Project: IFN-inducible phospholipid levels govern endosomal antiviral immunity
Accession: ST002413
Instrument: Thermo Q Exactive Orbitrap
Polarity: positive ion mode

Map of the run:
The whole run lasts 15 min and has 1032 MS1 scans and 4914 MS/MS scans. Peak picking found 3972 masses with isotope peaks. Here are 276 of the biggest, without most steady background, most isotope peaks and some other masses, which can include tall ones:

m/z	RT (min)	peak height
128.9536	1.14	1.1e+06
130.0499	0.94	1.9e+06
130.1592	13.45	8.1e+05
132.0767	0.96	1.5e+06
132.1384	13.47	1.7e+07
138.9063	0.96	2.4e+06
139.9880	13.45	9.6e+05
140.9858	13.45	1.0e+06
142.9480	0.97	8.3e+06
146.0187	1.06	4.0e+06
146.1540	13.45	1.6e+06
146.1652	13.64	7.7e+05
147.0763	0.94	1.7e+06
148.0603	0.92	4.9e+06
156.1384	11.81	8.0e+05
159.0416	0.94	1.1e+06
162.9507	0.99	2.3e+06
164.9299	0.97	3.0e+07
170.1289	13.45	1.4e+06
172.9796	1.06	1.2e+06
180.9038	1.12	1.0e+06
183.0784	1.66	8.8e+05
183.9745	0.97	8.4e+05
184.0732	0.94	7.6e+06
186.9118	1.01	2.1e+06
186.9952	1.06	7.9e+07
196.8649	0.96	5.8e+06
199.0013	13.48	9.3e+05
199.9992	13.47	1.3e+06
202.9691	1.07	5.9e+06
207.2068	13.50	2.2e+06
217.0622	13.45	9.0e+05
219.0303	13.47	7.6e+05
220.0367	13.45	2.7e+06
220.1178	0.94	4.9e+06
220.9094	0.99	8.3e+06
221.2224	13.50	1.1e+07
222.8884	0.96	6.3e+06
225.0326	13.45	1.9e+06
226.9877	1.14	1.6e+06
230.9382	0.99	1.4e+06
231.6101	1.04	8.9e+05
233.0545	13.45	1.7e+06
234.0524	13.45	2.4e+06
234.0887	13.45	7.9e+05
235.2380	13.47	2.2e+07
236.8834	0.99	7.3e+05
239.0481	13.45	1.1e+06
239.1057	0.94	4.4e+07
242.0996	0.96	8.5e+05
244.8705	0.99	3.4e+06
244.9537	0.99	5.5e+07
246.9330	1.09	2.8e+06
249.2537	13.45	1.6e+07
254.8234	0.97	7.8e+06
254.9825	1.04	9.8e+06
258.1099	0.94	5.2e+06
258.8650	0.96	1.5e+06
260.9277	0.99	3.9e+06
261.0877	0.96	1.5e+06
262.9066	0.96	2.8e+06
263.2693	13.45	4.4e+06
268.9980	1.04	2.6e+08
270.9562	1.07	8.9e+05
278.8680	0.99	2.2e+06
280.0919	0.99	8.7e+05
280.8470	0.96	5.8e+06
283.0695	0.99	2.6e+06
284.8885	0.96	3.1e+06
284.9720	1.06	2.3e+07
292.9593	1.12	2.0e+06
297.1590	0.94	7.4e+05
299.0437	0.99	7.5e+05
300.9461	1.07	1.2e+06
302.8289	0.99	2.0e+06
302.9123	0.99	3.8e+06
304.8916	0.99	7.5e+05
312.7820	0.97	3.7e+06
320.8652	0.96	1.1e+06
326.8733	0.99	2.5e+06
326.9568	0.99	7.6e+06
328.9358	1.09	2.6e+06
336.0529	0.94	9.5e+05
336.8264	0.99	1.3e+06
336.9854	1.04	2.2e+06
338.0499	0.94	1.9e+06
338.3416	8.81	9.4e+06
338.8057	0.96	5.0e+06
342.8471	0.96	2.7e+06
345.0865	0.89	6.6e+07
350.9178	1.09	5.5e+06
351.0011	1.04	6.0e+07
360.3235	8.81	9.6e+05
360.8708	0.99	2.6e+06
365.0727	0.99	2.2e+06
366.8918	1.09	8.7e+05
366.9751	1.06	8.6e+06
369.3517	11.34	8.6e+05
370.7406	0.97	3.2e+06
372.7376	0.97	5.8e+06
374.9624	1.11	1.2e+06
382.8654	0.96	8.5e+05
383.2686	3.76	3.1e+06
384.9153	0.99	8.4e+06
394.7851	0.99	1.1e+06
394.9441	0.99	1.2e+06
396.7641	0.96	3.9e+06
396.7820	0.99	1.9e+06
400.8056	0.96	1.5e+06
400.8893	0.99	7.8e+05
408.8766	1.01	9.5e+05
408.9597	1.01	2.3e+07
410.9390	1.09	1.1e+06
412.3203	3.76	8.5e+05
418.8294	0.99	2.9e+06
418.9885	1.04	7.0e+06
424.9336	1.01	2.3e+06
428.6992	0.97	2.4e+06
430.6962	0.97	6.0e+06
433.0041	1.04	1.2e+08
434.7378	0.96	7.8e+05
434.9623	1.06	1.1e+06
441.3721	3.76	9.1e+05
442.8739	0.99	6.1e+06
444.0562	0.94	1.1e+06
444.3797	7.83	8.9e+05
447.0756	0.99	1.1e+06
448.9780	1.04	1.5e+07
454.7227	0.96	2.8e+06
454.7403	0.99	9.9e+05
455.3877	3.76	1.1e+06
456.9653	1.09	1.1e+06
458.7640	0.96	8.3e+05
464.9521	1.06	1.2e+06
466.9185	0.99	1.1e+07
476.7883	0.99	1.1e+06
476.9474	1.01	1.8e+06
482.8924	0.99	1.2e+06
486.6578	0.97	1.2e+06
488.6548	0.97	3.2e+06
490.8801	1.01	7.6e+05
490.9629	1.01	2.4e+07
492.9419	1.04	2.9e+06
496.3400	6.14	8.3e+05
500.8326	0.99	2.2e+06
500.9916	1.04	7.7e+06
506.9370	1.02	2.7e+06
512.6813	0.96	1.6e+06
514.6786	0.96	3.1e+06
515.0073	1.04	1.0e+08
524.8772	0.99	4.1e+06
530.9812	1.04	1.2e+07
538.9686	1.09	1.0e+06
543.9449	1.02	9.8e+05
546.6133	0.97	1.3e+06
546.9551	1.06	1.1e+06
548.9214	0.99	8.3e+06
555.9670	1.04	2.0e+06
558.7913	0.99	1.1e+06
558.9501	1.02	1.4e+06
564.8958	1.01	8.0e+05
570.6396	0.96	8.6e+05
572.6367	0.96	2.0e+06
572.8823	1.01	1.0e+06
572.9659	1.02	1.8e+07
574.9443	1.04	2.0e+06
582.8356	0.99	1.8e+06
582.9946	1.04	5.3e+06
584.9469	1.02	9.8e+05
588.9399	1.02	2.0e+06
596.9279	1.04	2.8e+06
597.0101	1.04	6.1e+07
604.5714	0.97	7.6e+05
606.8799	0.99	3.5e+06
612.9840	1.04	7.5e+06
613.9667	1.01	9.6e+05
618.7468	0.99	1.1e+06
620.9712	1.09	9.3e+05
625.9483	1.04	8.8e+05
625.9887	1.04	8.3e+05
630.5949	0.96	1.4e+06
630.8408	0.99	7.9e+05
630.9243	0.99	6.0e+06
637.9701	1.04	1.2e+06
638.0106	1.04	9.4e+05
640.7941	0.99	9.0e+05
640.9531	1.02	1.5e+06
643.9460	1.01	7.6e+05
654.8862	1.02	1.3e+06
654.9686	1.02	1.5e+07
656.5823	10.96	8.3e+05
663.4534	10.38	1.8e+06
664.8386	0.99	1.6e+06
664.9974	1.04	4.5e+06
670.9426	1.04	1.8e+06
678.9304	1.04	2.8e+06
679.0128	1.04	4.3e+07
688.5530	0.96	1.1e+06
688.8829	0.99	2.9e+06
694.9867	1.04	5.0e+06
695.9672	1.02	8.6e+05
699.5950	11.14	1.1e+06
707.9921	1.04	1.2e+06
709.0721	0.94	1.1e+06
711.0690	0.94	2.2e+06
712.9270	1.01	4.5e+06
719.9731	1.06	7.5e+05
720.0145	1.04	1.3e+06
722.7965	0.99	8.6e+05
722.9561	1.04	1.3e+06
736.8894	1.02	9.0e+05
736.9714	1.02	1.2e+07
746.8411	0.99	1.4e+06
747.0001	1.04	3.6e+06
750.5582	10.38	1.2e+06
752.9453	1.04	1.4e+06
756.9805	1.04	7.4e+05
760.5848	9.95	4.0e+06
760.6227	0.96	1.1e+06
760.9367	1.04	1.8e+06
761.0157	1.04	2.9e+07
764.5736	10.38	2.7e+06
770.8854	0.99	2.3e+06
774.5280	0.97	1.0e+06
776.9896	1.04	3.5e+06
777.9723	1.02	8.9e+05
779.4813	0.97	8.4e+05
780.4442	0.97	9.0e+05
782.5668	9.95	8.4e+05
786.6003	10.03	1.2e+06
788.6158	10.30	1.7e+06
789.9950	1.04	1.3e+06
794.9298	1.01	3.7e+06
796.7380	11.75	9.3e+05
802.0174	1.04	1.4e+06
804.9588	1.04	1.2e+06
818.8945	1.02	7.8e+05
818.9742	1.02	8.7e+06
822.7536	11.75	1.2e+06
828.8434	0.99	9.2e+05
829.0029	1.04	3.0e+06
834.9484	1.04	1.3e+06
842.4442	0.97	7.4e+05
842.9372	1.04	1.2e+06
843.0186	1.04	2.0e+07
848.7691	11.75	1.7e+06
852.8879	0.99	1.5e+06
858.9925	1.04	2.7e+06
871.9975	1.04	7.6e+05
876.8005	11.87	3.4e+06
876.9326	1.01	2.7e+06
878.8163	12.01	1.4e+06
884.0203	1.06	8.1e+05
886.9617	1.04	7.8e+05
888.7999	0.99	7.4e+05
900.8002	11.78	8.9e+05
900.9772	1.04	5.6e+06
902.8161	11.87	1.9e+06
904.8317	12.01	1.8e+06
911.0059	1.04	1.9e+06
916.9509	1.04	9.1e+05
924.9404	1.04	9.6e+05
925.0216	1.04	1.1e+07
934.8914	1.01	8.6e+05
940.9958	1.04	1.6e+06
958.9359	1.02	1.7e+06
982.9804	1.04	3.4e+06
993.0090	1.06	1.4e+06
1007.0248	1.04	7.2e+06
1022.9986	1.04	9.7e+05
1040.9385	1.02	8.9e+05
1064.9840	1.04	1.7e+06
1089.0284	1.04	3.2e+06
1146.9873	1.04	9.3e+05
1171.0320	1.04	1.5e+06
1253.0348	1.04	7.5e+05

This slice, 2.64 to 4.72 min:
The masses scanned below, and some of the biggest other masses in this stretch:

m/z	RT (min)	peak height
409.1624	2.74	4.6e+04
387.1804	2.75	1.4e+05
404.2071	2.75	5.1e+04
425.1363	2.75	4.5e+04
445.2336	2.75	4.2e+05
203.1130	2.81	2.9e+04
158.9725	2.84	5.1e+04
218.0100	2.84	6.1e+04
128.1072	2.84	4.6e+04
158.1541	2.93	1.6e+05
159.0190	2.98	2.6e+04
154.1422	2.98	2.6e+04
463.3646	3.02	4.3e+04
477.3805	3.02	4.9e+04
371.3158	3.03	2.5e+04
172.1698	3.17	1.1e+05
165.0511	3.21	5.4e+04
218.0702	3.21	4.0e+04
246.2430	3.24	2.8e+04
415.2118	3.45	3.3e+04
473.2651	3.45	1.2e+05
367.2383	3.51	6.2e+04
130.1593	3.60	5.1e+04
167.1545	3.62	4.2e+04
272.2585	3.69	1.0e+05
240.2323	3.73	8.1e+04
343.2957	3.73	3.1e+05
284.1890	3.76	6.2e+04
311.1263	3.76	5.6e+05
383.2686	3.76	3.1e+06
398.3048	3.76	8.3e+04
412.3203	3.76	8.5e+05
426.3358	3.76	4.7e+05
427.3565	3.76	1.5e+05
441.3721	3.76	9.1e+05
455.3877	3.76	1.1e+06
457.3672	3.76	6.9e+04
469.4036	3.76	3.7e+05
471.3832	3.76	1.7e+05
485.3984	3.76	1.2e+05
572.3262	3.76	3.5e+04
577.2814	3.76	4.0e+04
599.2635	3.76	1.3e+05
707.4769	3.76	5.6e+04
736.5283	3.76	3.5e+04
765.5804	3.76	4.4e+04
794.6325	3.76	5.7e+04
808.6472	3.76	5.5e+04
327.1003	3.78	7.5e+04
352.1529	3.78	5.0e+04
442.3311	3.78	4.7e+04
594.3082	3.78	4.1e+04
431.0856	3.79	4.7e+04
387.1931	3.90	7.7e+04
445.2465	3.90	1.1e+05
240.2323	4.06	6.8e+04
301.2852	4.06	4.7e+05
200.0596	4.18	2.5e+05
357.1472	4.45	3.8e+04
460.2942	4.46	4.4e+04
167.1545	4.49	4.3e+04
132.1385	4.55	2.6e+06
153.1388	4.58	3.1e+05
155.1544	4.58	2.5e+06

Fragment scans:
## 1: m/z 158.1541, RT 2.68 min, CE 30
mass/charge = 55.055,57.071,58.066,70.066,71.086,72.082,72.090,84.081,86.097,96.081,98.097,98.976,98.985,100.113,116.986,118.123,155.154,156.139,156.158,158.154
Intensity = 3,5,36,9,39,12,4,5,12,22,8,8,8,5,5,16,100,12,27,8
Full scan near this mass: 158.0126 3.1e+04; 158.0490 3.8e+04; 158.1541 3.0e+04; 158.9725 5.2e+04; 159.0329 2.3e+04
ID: C9H20NO+; most likely C9H19NO as [M+H]+. No structure assigned. The spectrum may be mixed.

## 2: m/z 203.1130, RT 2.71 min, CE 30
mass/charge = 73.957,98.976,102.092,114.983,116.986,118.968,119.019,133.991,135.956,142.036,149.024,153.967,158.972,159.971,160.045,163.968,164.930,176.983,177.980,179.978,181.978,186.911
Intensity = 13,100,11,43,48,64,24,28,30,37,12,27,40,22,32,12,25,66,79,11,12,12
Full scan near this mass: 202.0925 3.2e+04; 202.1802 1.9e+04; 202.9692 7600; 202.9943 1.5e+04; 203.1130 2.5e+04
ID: Small ions: 102.092 C5H12NO+. The spectrum may be mixed.

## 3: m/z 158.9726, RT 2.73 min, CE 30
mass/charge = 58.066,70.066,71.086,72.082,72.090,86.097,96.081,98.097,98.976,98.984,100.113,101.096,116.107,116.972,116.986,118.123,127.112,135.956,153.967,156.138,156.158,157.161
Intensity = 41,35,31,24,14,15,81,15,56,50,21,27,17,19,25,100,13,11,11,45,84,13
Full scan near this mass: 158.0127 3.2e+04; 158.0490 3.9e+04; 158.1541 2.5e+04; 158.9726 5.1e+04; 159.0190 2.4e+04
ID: No confident match or formula. The spectrum may be mixed.

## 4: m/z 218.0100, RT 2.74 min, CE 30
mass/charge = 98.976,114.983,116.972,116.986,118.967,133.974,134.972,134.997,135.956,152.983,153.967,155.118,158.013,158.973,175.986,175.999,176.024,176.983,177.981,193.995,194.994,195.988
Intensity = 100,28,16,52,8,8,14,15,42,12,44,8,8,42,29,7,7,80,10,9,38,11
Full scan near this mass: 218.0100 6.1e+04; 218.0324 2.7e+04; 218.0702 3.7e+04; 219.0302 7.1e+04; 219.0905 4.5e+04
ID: Reads as inorganic or metal-containing ion. The spectrum may be mixed.

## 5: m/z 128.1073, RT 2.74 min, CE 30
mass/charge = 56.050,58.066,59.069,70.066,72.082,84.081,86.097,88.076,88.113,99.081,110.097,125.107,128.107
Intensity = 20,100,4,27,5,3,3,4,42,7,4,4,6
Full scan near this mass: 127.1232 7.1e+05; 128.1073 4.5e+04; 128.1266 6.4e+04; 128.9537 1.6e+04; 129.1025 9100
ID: C7H14NO+; most likely C7H13NO as [M+H]+. No structure assigned. The spectrum may be mixed.
Peak assignments:
  56.050 = C3H6N+ (loss of C4H8O)
  58.066 = C3H8N+ (loss of C4H6O)
  70.066 = C4H8N+ (loss of C3H6O)
  72.082 = C4H10N+ (loss of C3H4O)
  88.076 = C4H10NO+ (loss of C3H4)
  99.081 = C6H11O+ (loss of CH3N)
  128.107 = C7H14NO+ (precursor)

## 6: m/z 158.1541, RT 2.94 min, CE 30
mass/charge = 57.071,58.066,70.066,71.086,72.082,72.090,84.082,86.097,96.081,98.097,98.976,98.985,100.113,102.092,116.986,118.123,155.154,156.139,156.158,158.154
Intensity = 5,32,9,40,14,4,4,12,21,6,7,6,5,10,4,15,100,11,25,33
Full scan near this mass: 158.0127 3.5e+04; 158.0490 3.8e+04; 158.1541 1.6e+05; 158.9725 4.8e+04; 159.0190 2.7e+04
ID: C9H20NO+; most likely C9H19NO as [M+H]+. No structure assigned.
Peak assignments:
  57.071 = C4H9+
  58.066 = C3H8N+
  70.066 = C4H8N+ (loss of C5H12O)
  71.086 = C5H11+ (loss of C4H9NO)
  72.082 = C4H10N+ (loss of C5H10O)
  84.082 = C5H10N+ (loss of C4H10O)
  86.097 = C5H12N+ (loss of C4H8O)
  96.081 = C6H10N+
  98.097 = C6H12N+ (loss of C3H8O)
  100.113 = C6H14N+ (loss of C3H6O)
  102.092 = C5H12NO+ (loss of C4H8)
  118.123 = C6H16NO+ (loss of C3H4)
  158.154 = C9H20NO+ (precursor)

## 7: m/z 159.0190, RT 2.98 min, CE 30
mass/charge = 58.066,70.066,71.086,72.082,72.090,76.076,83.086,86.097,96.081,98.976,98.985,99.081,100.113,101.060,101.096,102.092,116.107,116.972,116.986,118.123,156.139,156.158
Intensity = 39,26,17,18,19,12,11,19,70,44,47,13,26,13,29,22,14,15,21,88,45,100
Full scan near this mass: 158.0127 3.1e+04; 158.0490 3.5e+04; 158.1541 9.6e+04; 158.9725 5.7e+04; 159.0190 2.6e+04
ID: Unassigned. The spectrum may be mixed.

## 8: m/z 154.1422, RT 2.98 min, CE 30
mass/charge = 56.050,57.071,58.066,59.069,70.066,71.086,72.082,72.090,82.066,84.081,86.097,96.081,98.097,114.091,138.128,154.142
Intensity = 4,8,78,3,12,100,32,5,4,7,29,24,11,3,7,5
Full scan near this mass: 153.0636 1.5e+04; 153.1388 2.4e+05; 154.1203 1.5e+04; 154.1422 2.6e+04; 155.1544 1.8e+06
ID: The ion is C9H17N2+. What was isolated is the M+1 isotope of that ion. The spectrum may be mixed.

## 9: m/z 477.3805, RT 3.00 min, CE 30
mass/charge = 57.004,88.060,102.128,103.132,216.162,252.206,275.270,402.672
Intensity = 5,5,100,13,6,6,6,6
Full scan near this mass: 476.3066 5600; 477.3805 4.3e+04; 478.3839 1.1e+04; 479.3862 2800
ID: Small ions: 102.128 C6H16N+. Tentative formulas, best first: C27H49N4O3+ 0.27.

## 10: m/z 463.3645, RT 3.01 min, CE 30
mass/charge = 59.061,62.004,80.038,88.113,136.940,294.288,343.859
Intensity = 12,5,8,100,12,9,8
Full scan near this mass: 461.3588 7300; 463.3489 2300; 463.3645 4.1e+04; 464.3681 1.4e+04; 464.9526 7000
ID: Small ions: 88.113 C5H14N+. Tentative formulas, best first: C26H47N4O3+ 0.26.

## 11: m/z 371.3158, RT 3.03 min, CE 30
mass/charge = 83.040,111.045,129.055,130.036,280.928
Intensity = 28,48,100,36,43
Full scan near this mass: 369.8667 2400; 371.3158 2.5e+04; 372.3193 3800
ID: Tentative composition C22H43O4+.
Peak assignments:
  111.045 = C6H7O2+
  129.055 = C6H9O3+

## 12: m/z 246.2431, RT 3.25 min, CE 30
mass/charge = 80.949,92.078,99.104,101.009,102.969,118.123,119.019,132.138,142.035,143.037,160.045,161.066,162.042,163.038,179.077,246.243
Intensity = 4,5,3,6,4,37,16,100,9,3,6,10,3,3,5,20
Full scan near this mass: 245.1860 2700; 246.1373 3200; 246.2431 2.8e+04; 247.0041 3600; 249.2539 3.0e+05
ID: Tentative composition C14H32NO2+.
Peak assignments:
  118.123 = C6H16NO+
  132.138 = C7H18NO+
  246.243 = C14H32NO2+ (precursor)

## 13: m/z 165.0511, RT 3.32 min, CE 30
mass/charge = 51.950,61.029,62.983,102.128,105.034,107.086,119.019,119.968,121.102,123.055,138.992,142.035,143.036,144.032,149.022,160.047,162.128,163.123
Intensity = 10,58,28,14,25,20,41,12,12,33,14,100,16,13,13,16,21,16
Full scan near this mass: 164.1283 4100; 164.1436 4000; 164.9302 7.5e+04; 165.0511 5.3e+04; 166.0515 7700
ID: Reads as magnesium adduct ion (MgC6H9N2O2+). This scan alone may not settle the call. The spectrum may be mixed.

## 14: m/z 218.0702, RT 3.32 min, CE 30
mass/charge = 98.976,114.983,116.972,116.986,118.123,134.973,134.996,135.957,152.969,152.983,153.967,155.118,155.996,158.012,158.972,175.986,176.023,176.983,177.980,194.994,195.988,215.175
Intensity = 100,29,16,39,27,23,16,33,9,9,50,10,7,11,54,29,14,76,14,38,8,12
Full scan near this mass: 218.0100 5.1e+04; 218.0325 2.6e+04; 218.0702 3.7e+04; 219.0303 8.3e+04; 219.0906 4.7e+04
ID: No annotation. The spectrum may be mixed.

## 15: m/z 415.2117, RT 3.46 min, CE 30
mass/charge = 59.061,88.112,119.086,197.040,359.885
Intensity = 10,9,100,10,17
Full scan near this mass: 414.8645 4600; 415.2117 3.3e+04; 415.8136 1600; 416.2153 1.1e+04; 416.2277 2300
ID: The ion is C24H31O6+.
Peak assignments:
  119.086 = C9H11+

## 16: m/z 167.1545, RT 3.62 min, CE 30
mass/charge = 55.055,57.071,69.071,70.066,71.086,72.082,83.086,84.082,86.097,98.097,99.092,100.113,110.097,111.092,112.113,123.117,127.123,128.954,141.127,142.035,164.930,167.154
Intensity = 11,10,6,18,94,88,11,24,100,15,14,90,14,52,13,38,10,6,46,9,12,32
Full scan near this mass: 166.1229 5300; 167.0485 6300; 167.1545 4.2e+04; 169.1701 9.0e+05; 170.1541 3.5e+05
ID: The ion is C10H19N2+.
Peak assignments:
  55.055 = C4H7+
  57.071 = C4H9+
  69.071 = C5H9+ (loss of C5H10N2)
  70.066 = C4H8N+ (loss of C6H11N)
  71.086 = C5H11+ (loss of C5H8N2)
  72.082 = C4H10N+ (loss of C6H9N)
  83.086 = C6H11+ (loss of C4H8N2)
  84.082 = C5H10N+ (loss of C5H9N)
  86.097 = C5H12N+ (loss of C5H7N)
  98.097 = C6H12N+ (loss of C4H7N)
  99.092 = C5H11N2+ (loss of C5H8)
  100.113 = C6H14N+ (loss of C4H5N)
  110.097 = C7H12N+ (loss of C3H7N)
  111.092 = C6H11N2+ (loss of C4H8)
  112.113 = C7H14N+ (loss of C3H5N)
  123.117 = C9H15+ (loss of CH4N2)
  127.123 = C7H15N2+ (loss of C3H4)
  167.154 = C10H19N2+ (precursor)

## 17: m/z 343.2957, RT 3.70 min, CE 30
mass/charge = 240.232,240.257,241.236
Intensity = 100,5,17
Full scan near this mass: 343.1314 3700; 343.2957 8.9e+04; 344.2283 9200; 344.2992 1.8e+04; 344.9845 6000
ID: The ion is C19H39N2O3+. Likely class: Carboxylic acids and derivatives.
Peak assignments:
  240.232 = C15H30NO+

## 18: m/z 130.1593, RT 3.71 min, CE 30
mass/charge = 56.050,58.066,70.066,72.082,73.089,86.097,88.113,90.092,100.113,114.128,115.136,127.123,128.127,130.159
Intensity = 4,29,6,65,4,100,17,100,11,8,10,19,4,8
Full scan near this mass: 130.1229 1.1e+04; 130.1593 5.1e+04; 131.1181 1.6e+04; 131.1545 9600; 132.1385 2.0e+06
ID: The ion is C8H20N+.
Peak assignments:
  58.066 = C3H8N+ (loss of C5H12)
  72.082 = C4H10N+ (loss of C4H10)
  86.097 = C5H12N+ (loss of C3H8)
  88.113 = C5H14N+ (loss of C3H6)
  100.113 = C6H14N+ (loss of C2H6)
  114.128 = C7H16N+ (loss of CH4)
  130.159 = C8H20N+ (precursor)
Candidates for C8H20N [M]+, with the chance of each:
  diethyl-methyl-propylazanium, CCC[N+](C)(CC)CC 6%
  Tetraethylammonium, CC[N+](CC)(CC)CC 4%
  something else 90%

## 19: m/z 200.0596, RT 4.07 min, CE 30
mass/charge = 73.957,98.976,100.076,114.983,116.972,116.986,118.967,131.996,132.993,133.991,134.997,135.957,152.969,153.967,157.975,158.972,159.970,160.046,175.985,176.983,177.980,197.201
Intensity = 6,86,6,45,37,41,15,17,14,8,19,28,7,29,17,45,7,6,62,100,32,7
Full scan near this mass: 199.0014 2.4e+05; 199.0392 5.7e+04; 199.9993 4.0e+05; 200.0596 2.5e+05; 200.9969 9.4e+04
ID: No confident match or formula. The spectrum may be mixed.

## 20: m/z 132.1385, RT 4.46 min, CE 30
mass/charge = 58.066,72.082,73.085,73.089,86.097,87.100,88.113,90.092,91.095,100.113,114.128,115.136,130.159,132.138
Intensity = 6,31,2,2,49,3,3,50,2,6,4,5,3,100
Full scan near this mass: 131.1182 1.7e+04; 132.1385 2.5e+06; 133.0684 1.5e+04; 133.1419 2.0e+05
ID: C7H18NO+; most likely C7H17NO as [M+H]+. No structure assigned.
Peak assignments:
  58.066 = C3H8N+ (loss of C4H10O)
  72.082 = C4H10N+ (loss of C3H8O)
  86.097 = C5H12N+ (loss of C2H6O)
  88.113 = C5H14N+ (loss of C2H4O)
  90.092 = C4H12NO+ (loss of C3H6)
  100.113 = C6H14N+ (loss of CH4O)
  114.128 = C7H16N+ (loss of H2O)
  132.138 = C7H18NO+ (precursor)
Candidates for C7H17NO [M+H]+, with the chance of each:
  N-methyl-N-propylpropan-1-amine oxide, CCC[N+](C)([O-])CCC (in silico) 13%
  something else 87%

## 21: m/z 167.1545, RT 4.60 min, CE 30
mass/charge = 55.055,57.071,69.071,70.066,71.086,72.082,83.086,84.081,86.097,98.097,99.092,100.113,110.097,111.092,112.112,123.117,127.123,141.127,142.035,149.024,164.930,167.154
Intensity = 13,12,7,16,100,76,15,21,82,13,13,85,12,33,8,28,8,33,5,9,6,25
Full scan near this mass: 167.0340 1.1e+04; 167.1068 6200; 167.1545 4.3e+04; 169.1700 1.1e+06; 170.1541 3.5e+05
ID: The ion is C10H19N2+.
Peak assignments:
  55.055 = C4H7+
  57.071 = C4H9+
  69.071 = C5H9+ (loss of C5H10N2)
  70.066 = C4H8N+ (loss of C6H11N)
  71.086 = C5H11+ (loss of C5H8N2)
  72.082 = C4H10N+ (loss of C6H9N)
  83.086 = C6H11+ (loss of C4H8N2)
  84.081 = C5H10N+ (loss of C5H9N)
  86.097 = C5H12N+ (loss of C5H7N)
  98.097 = C6H12N+ (loss of C4H7N)
  99.092 = C5H11N2+ (loss of C5H8)
  100.113 = C6H14N+ (loss of C4H5N)
  110.097 = C7H12N+ (loss of C3H7N)
  111.092 = C6H11N2+ (loss of C4H8)
  112.112 = C7H14N+ (loss of C3H5N)
  123.117 = C9H15+ (loss of CH4N2)
  127.123 = C7H15N2+ (loss of C3H4)
  167.154 = C10H19N2+ (precursor)

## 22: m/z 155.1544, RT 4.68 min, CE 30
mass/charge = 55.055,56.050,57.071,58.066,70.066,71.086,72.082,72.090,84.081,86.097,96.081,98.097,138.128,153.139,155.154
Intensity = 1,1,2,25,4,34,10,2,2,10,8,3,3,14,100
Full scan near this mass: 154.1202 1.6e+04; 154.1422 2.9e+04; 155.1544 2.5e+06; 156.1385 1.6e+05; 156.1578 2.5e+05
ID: The ion is C9H19N2+.
Peak assignments:
  56.050 = C3H6N+ (loss of C6H13N)
  57.071 = C4H9+ (loss of C5H10N2)
  58.066 = C3H8N+ (loss of C6H11N)
  70.066 = C4H8N+ (loss of C5H11N)
  71.086 = C5H11+ (loss of C4H8N2)
  72.082 = C4H10N+ (loss of C5H9N)
  84.081 = C5H10N+ (loss of C4H9N)
  86.097 = C5H12N+ (loss of C4H7N)
  96.081 = C6H10N+ (loss of C3H9N)
  98.097 = C6H12N+ (loss of C3H7N)
  138.128 = C9H16N+ (loss of NH3)
  155.154 = C9H19N2+ (precursor)

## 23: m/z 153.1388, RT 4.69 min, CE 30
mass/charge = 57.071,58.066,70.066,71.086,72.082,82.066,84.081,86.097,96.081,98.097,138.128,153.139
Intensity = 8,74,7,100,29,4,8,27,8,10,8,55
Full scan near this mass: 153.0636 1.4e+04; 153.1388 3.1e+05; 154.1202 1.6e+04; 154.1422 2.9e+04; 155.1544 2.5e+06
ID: The ion is C9H17N2+.
Peak assignments:
  57.071 = C4H9+ (loss of C5H8N2)
  58.066 = C3H8N+ (loss of C6H9N)
  70.066 = C4H8N+ (loss of C5H9N)
  71.086 = C5H11+ (loss of C4H6N2)
  72.082 = C4H10N+ (loss of C5H7N)
  84.081 = C5H10N+ (loss of C4H7N)
  86.097 = C5H12N+ (loss of C4H5N)
  96.081 = C6H10N+ (loss of C3H7N)
  98.097 = C6H12N+ (loss of C3H5N)
  153.139 = C9H17N2+ (precursor)

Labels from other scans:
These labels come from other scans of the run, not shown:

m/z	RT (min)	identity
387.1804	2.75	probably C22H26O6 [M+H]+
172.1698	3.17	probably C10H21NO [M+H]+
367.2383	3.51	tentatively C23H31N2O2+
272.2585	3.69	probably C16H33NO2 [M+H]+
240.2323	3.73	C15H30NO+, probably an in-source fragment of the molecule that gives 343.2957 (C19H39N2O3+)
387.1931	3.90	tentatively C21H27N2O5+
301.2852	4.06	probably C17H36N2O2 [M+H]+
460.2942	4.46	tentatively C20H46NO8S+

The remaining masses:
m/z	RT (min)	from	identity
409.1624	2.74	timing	probably [M+Na]+ of the molecule that gives 387.1804 (C22H26O6)
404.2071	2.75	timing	probably [M+NH4]+ of the molecule that gives 387.1804 (C22H26O6)
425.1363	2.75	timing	probably [M+K]+ of the molecule that gives 387.1804 (C22H26O6)
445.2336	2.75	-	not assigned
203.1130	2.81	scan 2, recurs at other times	not assigned (perhaps background, or a peak's tail)
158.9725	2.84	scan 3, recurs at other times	not assigned (perhaps background, or a peak's tail)
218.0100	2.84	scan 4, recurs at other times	probably an inorganic or metal-containing ion (perhaps background, or a peak's tail)
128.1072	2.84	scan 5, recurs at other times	probably C7H13NO [M+H]+ (the spectrum may be mixed) (perhaps background, or a peak's tail)
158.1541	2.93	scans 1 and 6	probably C9H19NO [M+H]+ (the spectrum may be mixed)
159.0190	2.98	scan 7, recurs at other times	not assigned (perhaps background, or a peak's tail)
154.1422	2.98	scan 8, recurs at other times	perhaps an isotope peak of C9H17N2+ (perhaps background, or a peak's tail)
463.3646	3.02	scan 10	not assigned
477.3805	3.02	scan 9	not assigned
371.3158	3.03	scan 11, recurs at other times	tentatively C22H43O4+ (perhaps background, or a peak's tail)
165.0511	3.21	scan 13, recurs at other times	probably a magnesium adduct ion (perhaps background, or a peak's tail)
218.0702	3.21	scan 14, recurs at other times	not assigned (perhaps background, or a peak's tail)
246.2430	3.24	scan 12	tentatively C14H32NO2+
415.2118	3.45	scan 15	C24H31O6+
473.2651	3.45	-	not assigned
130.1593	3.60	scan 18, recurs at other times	C8H20N+ (perhaps background, or a peak's tail)
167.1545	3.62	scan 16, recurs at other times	C10H19N2+ (perhaps background, or a peak's tail)
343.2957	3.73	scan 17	C19H39N2O3+
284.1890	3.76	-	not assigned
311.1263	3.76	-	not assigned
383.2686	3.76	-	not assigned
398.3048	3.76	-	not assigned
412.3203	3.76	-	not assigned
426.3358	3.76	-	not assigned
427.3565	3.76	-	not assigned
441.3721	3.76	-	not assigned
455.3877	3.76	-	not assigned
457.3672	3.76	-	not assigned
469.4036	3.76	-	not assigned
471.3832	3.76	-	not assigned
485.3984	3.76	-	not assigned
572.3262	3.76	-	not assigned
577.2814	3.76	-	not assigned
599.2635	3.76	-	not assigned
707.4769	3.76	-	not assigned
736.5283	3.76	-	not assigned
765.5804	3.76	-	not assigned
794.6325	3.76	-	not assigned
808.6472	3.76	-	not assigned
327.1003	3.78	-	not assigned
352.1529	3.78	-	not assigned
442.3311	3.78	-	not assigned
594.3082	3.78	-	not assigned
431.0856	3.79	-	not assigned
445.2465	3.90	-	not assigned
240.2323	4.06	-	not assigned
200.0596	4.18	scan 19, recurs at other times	not assigned (perhaps background, or a peak's tail)
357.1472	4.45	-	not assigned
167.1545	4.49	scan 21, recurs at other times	C10H19N2+ (perhaps background, or a peak's tail)
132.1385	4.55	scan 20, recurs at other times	probably C7H17NO [M+H]+ (perhaps background, or a peak's tail)
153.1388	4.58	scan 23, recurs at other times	C9H17N2+ (perhaps background, or a peak's tail)
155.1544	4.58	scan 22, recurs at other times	C9H19N2+ (perhaps background, or a peak's tail)

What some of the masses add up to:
- At 2.75 min, 4 masses probably come from one molecule, C22H26O6: 387.1804 [M+H]+, 409.1624 [M+Na]+, 404.2071 [M+NH4]+ and 425.1363 [M+K]+.